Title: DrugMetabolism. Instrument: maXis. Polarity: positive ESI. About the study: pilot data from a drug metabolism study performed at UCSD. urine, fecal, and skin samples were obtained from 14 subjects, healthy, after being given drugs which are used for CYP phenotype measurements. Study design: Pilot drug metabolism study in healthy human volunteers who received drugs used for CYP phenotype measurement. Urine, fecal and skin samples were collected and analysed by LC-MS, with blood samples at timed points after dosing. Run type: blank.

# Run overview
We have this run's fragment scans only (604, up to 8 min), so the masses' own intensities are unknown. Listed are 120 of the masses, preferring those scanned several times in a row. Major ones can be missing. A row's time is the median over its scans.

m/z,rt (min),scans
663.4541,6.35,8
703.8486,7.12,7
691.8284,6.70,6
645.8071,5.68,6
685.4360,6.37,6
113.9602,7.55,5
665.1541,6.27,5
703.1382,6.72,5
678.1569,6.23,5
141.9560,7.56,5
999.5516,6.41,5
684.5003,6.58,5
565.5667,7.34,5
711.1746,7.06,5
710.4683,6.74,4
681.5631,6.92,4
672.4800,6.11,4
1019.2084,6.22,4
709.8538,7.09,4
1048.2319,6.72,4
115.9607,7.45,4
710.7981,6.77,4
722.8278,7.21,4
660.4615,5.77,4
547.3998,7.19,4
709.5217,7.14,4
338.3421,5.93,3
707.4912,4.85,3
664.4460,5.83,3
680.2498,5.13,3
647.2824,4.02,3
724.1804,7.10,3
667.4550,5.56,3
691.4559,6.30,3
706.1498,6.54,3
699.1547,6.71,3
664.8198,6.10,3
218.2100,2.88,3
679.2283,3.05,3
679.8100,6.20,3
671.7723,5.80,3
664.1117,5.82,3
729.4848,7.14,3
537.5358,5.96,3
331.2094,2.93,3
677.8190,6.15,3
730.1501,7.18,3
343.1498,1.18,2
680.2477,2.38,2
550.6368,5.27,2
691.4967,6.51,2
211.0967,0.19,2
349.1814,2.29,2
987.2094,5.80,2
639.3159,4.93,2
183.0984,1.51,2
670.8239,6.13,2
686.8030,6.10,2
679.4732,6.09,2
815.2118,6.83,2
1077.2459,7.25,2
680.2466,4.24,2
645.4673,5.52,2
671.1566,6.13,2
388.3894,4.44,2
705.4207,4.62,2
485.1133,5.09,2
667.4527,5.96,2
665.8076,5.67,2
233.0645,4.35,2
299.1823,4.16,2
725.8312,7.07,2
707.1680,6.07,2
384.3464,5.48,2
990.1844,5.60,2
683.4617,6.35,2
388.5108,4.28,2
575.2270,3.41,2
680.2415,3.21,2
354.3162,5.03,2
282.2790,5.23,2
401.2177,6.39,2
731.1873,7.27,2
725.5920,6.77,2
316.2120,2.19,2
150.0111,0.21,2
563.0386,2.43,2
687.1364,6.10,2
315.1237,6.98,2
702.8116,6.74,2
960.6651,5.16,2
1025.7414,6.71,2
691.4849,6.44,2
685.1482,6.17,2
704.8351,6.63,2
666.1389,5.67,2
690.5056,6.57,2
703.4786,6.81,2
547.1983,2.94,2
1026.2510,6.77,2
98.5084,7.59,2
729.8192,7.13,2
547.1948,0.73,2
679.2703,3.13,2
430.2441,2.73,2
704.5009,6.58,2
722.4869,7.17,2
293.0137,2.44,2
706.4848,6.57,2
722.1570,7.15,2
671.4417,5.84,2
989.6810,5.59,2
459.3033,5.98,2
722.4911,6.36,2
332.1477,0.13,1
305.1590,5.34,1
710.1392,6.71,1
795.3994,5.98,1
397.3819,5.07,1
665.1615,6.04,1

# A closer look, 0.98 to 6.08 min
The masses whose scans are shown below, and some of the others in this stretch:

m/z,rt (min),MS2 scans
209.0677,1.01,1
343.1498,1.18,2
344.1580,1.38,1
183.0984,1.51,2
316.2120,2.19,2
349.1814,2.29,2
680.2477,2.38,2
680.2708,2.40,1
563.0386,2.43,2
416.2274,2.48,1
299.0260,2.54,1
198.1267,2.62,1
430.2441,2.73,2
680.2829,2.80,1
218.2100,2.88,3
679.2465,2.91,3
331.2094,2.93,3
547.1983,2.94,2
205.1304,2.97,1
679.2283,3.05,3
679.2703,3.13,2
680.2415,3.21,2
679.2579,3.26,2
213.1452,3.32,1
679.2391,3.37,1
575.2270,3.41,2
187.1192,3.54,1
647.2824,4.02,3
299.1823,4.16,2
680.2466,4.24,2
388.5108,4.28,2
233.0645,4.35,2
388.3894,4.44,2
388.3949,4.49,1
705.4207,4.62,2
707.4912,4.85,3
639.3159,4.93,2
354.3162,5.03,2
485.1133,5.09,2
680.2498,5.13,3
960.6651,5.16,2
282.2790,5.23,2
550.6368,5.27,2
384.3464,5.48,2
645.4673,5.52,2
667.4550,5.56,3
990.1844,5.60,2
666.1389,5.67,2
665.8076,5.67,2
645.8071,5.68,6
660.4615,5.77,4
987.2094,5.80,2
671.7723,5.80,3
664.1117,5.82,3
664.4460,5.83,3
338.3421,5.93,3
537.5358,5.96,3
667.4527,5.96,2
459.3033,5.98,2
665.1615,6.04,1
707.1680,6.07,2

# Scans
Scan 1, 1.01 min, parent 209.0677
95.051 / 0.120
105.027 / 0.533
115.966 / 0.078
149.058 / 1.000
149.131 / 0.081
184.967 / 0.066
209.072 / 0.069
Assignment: Candidate ion formulas, none certain: C8H9N4O3+ 0.17.

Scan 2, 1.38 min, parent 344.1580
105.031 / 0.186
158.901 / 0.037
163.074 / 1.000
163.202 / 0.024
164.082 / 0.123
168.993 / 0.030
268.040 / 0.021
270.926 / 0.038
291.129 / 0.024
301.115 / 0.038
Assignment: Tentatively Di(propylene glycol) dibenzoate, CC(COCC(C)OC(=O)c1ccccc1)OC(=O)c1ccccc1 or a related isomer (C20H22O5, [M+H]+). The selected precursor is its M+1 isotope peak.

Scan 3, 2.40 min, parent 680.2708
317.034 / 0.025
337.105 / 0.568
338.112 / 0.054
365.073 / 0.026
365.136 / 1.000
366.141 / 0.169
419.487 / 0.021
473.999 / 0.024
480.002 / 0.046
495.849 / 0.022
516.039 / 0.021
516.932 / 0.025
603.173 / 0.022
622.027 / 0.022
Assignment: Candidate ion formulas, none certain: C36H42NO12+ 0.12.

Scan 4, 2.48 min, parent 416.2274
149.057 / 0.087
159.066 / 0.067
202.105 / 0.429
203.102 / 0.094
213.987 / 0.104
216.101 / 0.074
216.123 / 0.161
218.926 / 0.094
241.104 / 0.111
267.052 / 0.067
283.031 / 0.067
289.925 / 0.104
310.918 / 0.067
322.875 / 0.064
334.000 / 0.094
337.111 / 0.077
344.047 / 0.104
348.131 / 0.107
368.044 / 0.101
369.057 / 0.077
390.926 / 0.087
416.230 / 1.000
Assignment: Ion formula C20H34NO8+; adduct and structure open. This scan alone may not settle the call.

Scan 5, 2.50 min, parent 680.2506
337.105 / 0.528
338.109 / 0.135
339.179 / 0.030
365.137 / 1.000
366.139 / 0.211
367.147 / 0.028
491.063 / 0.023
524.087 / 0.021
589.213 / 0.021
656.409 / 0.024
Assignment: Candidate ion formulas, none certain: C39H38NO10+ 0.25.

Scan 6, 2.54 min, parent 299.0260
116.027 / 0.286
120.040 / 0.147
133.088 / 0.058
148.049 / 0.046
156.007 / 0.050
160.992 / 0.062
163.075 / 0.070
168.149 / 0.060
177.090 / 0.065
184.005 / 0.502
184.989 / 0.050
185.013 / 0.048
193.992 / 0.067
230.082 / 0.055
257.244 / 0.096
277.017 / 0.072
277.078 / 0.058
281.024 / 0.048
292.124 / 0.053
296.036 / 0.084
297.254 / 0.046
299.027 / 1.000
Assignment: Likely formula C10H10N4O3S2 ([M+H]+, ion C10H11N4O3S2+).
Peaks: 299.027 = precursor; 193.992 = C5H8NO3S2+ loss of C5H3N3; 185.013 = C5H5N4O2S+ loss of C5H6OS; 184.005 = C7H6NO3S+ loss of C3H5N3S; 148.049 = C7H6N3O+ loss of C3H5NO2S2; 116.027 = C3H6N3S+ loss of C7H5NO3S
Structure candidates for C10H10N4O3S2 [M+H]+, most likely first: 19% Cc1nnc(NS(=O)(=O)c2ccc(NC=O)cc2)s1 (in silico); 81% something else

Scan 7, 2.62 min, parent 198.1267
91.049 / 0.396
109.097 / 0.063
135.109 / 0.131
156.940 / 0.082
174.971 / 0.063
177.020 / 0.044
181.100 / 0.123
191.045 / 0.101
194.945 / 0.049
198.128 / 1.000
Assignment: Best ion formula, uncertain: C14H16N+.

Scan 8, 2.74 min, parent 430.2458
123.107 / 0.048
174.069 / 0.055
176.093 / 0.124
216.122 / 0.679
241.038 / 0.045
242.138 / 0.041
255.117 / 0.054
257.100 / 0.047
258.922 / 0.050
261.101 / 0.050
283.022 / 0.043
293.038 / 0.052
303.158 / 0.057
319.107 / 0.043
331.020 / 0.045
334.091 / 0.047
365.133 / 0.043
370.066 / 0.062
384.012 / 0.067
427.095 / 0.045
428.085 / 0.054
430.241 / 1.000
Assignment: Tentatively COC(=O)CCC(=O)OCCN1C(C)(C)CC(OC(=O)CCC(=O)OC)CC1(C)C (C21H35NO8, [M+H]+). This scan alone may not settle the call.
Peaks: 430.241 = precursor; 303.158 = C18H23O4+; 257.100 = C12H17O6+ loss of C9H19NO2; 242.138 = C12H20NO4+ loss of C9H16O4; 216.122 = C10H18NO4+
Structure candidates for C21H35NO8 [M+H]+, most likely first: 57% COC(=O)CCC(=O)OCCN1C(C)(C)CC(OC(=O)CCC(=O)OC)CC1(C)C; 43% something else

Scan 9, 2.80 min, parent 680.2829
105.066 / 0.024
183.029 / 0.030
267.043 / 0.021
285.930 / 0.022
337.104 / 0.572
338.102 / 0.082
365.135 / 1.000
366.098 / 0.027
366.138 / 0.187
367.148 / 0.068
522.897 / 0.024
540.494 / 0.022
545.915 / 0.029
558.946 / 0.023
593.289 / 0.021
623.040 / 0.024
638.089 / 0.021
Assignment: Candidate ion formulas, none certain: C40H42NO9+ 0.20.

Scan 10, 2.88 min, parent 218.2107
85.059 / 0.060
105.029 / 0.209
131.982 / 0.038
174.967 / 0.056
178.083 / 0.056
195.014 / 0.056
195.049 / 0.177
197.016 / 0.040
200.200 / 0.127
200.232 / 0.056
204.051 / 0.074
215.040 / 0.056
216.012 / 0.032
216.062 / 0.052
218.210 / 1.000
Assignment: Best ion formula, uncertain: C12H28NO2+. This scan alone may not settle the call.

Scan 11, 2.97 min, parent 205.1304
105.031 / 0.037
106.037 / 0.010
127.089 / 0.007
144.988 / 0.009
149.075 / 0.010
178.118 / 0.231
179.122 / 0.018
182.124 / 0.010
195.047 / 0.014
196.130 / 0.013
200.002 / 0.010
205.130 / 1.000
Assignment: Best ion formula, uncertain: C10H18N2NaO+.
Peaks: 205.130 = precursor; 178.118 = C9H17NNaO+ loss of HCN; 105.031 = C5H6NaO+ loss of C5H12N2

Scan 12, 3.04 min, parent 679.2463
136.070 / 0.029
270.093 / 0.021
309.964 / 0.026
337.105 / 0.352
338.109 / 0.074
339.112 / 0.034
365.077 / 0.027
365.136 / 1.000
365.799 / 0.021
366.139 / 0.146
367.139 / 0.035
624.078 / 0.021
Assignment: No confident match or formula.

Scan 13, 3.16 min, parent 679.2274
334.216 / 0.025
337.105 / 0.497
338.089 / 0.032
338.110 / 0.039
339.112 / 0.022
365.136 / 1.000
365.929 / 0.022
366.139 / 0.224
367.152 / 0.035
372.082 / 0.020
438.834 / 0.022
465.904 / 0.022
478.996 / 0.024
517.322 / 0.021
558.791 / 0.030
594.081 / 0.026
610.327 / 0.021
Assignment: Candidate ion formulas, none certain: C32H39O16+ 0.18.

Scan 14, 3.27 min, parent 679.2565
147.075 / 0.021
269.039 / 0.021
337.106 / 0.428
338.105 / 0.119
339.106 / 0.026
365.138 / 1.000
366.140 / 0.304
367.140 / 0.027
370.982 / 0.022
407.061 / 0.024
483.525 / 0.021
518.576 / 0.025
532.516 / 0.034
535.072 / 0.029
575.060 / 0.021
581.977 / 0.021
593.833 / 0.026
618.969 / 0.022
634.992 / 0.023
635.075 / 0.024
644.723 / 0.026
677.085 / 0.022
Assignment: Candidate ion formulas, none certain: C33H43O15+ 0.40.

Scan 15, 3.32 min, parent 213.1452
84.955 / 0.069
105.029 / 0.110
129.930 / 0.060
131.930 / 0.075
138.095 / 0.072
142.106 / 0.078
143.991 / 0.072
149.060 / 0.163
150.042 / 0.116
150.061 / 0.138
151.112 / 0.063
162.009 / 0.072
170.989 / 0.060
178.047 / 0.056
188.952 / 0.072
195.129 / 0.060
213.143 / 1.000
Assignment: Best ion formula, uncertain: C10H22NaO3+. Another ion of the same compound would help confirm this.

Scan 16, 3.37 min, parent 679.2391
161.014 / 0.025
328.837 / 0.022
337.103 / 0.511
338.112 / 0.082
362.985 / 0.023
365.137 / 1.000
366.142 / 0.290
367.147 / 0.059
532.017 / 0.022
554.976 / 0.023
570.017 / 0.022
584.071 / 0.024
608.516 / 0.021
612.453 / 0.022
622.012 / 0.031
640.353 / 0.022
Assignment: Candidate ion formulas, none certain: C22H48O21P+ 0.08.

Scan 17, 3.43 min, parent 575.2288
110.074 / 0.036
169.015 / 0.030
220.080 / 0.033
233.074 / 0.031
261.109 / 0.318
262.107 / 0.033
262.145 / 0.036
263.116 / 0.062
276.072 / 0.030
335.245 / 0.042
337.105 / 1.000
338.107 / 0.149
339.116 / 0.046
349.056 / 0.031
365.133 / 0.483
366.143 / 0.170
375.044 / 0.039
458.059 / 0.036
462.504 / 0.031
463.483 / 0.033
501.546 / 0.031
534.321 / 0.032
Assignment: Likely formula C31H36O9 ([M+Na]+, ion C31H36NaO9+).
Peaks: 339.116 = C18H20NaO5+

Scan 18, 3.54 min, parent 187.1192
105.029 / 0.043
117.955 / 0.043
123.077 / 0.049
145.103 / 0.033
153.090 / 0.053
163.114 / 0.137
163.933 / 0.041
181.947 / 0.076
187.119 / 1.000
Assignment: Ion formula C10H16N2Na+; adduct and structure open. Another ion of the same compound would help confirm this.

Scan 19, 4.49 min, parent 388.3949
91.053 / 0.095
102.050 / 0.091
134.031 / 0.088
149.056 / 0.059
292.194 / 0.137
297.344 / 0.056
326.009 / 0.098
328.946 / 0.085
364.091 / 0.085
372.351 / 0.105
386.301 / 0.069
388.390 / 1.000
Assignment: Best ion formula, uncertain: C27H50N+.

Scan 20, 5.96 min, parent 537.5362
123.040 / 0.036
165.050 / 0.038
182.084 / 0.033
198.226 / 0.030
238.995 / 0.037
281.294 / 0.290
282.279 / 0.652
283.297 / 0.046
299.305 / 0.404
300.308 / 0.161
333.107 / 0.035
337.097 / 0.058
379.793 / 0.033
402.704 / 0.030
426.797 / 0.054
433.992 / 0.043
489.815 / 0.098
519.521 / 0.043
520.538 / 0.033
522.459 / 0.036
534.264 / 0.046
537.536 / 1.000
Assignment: Likely formula C34H68N2O2 ([M+H]+, ion C34H69N2O2+). Class: Fatty Acyls.
Peaks: 537.536 = precursor; 519.521 = C34H67N2O+ loss of H2O; 299.305 = C18H39N2O+; 282.279 = C18H36NO+; 281.294 = C18H37N2+
Structure candidates for C34H68N2O2 [M+H]+, most likely first: 21% N-[2-(hexadecanoylamino)ethyl]hexadecanamide, CCCCCCCCCCCCCCCC(=O)NCCNC(=O)CCCCCCCCCCCCCCC; 5% 2-hexyl-N-[2-(2-hexyldecanoylamino)ethyl]decanamide, CCCCCCCCC(CCCCCC)C(=O)NCCNC(=O)C(CCCCCC)CCCCCCCC; 3% N-[4-(tetradecanoylamino)butyl]hexadecanamide, CCCCCCCCCCCCCCCC(=O)NCCCCNC(=O)CCCCCCCCCCCCC; 71% something else

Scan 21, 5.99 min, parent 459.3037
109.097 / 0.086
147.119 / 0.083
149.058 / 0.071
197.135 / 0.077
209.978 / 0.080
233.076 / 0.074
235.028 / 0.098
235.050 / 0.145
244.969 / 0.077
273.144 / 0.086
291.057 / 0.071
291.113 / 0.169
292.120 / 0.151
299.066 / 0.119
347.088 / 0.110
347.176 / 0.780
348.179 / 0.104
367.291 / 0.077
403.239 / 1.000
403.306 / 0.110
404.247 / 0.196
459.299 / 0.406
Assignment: Best ion formula, uncertain: C30H39N2O2+. This scan alone may not settle the call.
Peaks: 459.299 = precursor; 403.306 = C28H39N2+ loss of C2O2; 403.239 = C26H31N2O2+ loss of C4H8; 347.176 = C22H23N2O2+ loss of C8H16; 291.113 = C18H15N2O2+ loss of C12H24; 149.058 = C9H9O2+

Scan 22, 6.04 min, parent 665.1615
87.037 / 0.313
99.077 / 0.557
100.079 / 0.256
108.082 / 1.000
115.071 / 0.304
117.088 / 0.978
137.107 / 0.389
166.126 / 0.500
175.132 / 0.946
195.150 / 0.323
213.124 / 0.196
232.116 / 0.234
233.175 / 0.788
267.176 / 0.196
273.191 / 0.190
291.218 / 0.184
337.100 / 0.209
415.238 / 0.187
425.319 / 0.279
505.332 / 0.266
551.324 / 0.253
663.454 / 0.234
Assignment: Small ions: 137.107 C8H13N2+, 108.082 C7H10N+.

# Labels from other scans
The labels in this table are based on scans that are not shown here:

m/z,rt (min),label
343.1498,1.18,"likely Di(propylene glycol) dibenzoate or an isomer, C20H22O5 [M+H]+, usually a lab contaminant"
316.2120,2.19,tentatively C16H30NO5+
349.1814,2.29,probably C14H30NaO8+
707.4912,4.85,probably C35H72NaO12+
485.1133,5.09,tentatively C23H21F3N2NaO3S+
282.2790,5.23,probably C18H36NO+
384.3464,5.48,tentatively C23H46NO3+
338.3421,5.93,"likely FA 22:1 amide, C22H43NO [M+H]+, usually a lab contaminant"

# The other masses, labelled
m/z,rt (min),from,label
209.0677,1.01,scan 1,unknown
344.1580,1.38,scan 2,perhaps an isotope peak of C20H23O5+
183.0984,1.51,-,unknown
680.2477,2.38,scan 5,unknown
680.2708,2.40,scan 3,unknown
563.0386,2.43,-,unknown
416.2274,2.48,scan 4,probably C20H34NO8+
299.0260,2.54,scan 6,probably C10H10N4O3S2 [M+H]+
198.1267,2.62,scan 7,tentatively C14H16N+
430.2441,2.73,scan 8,"tentatively COC(=O)CCC(=O)OCCN1C(C)(C)CC(OC(=O)CCC(=O)OC)CC1(C)C, C21H35NO8 [M+H]+, usually a lab contaminant"
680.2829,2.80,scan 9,unknown
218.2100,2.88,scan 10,tentatively C12H28NO2+
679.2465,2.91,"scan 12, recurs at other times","unknown (perhaps background, or a peak's tail)"
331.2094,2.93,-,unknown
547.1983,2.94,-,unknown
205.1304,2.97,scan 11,tentatively C10H18N2NaO+
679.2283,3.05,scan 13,unknown
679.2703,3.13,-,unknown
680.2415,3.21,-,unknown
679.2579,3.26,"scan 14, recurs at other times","unknown (perhaps background, or a peak's tail)"
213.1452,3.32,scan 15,tentatively C10H22NaO3+
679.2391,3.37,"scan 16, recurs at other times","unknown (perhaps background, or a peak's tail)"
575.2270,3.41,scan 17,probably C31H36O9 [M+Na]+
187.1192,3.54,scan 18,probably C10H16N2Na+
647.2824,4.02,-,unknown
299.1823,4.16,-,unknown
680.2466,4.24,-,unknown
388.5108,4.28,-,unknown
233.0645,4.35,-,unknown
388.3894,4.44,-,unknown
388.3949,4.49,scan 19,tentatively C27H50N+
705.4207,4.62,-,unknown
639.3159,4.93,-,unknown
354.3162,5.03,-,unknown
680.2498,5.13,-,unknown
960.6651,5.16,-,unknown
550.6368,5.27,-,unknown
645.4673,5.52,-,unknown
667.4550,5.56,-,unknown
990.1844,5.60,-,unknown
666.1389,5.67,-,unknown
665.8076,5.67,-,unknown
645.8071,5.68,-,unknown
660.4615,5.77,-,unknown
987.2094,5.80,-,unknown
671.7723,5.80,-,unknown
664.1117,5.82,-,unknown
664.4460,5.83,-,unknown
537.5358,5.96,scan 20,probably C34H68N2O2 [M+H]+
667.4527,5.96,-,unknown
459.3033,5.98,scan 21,tentatively C30H39N2O2+
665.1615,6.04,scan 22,unknown
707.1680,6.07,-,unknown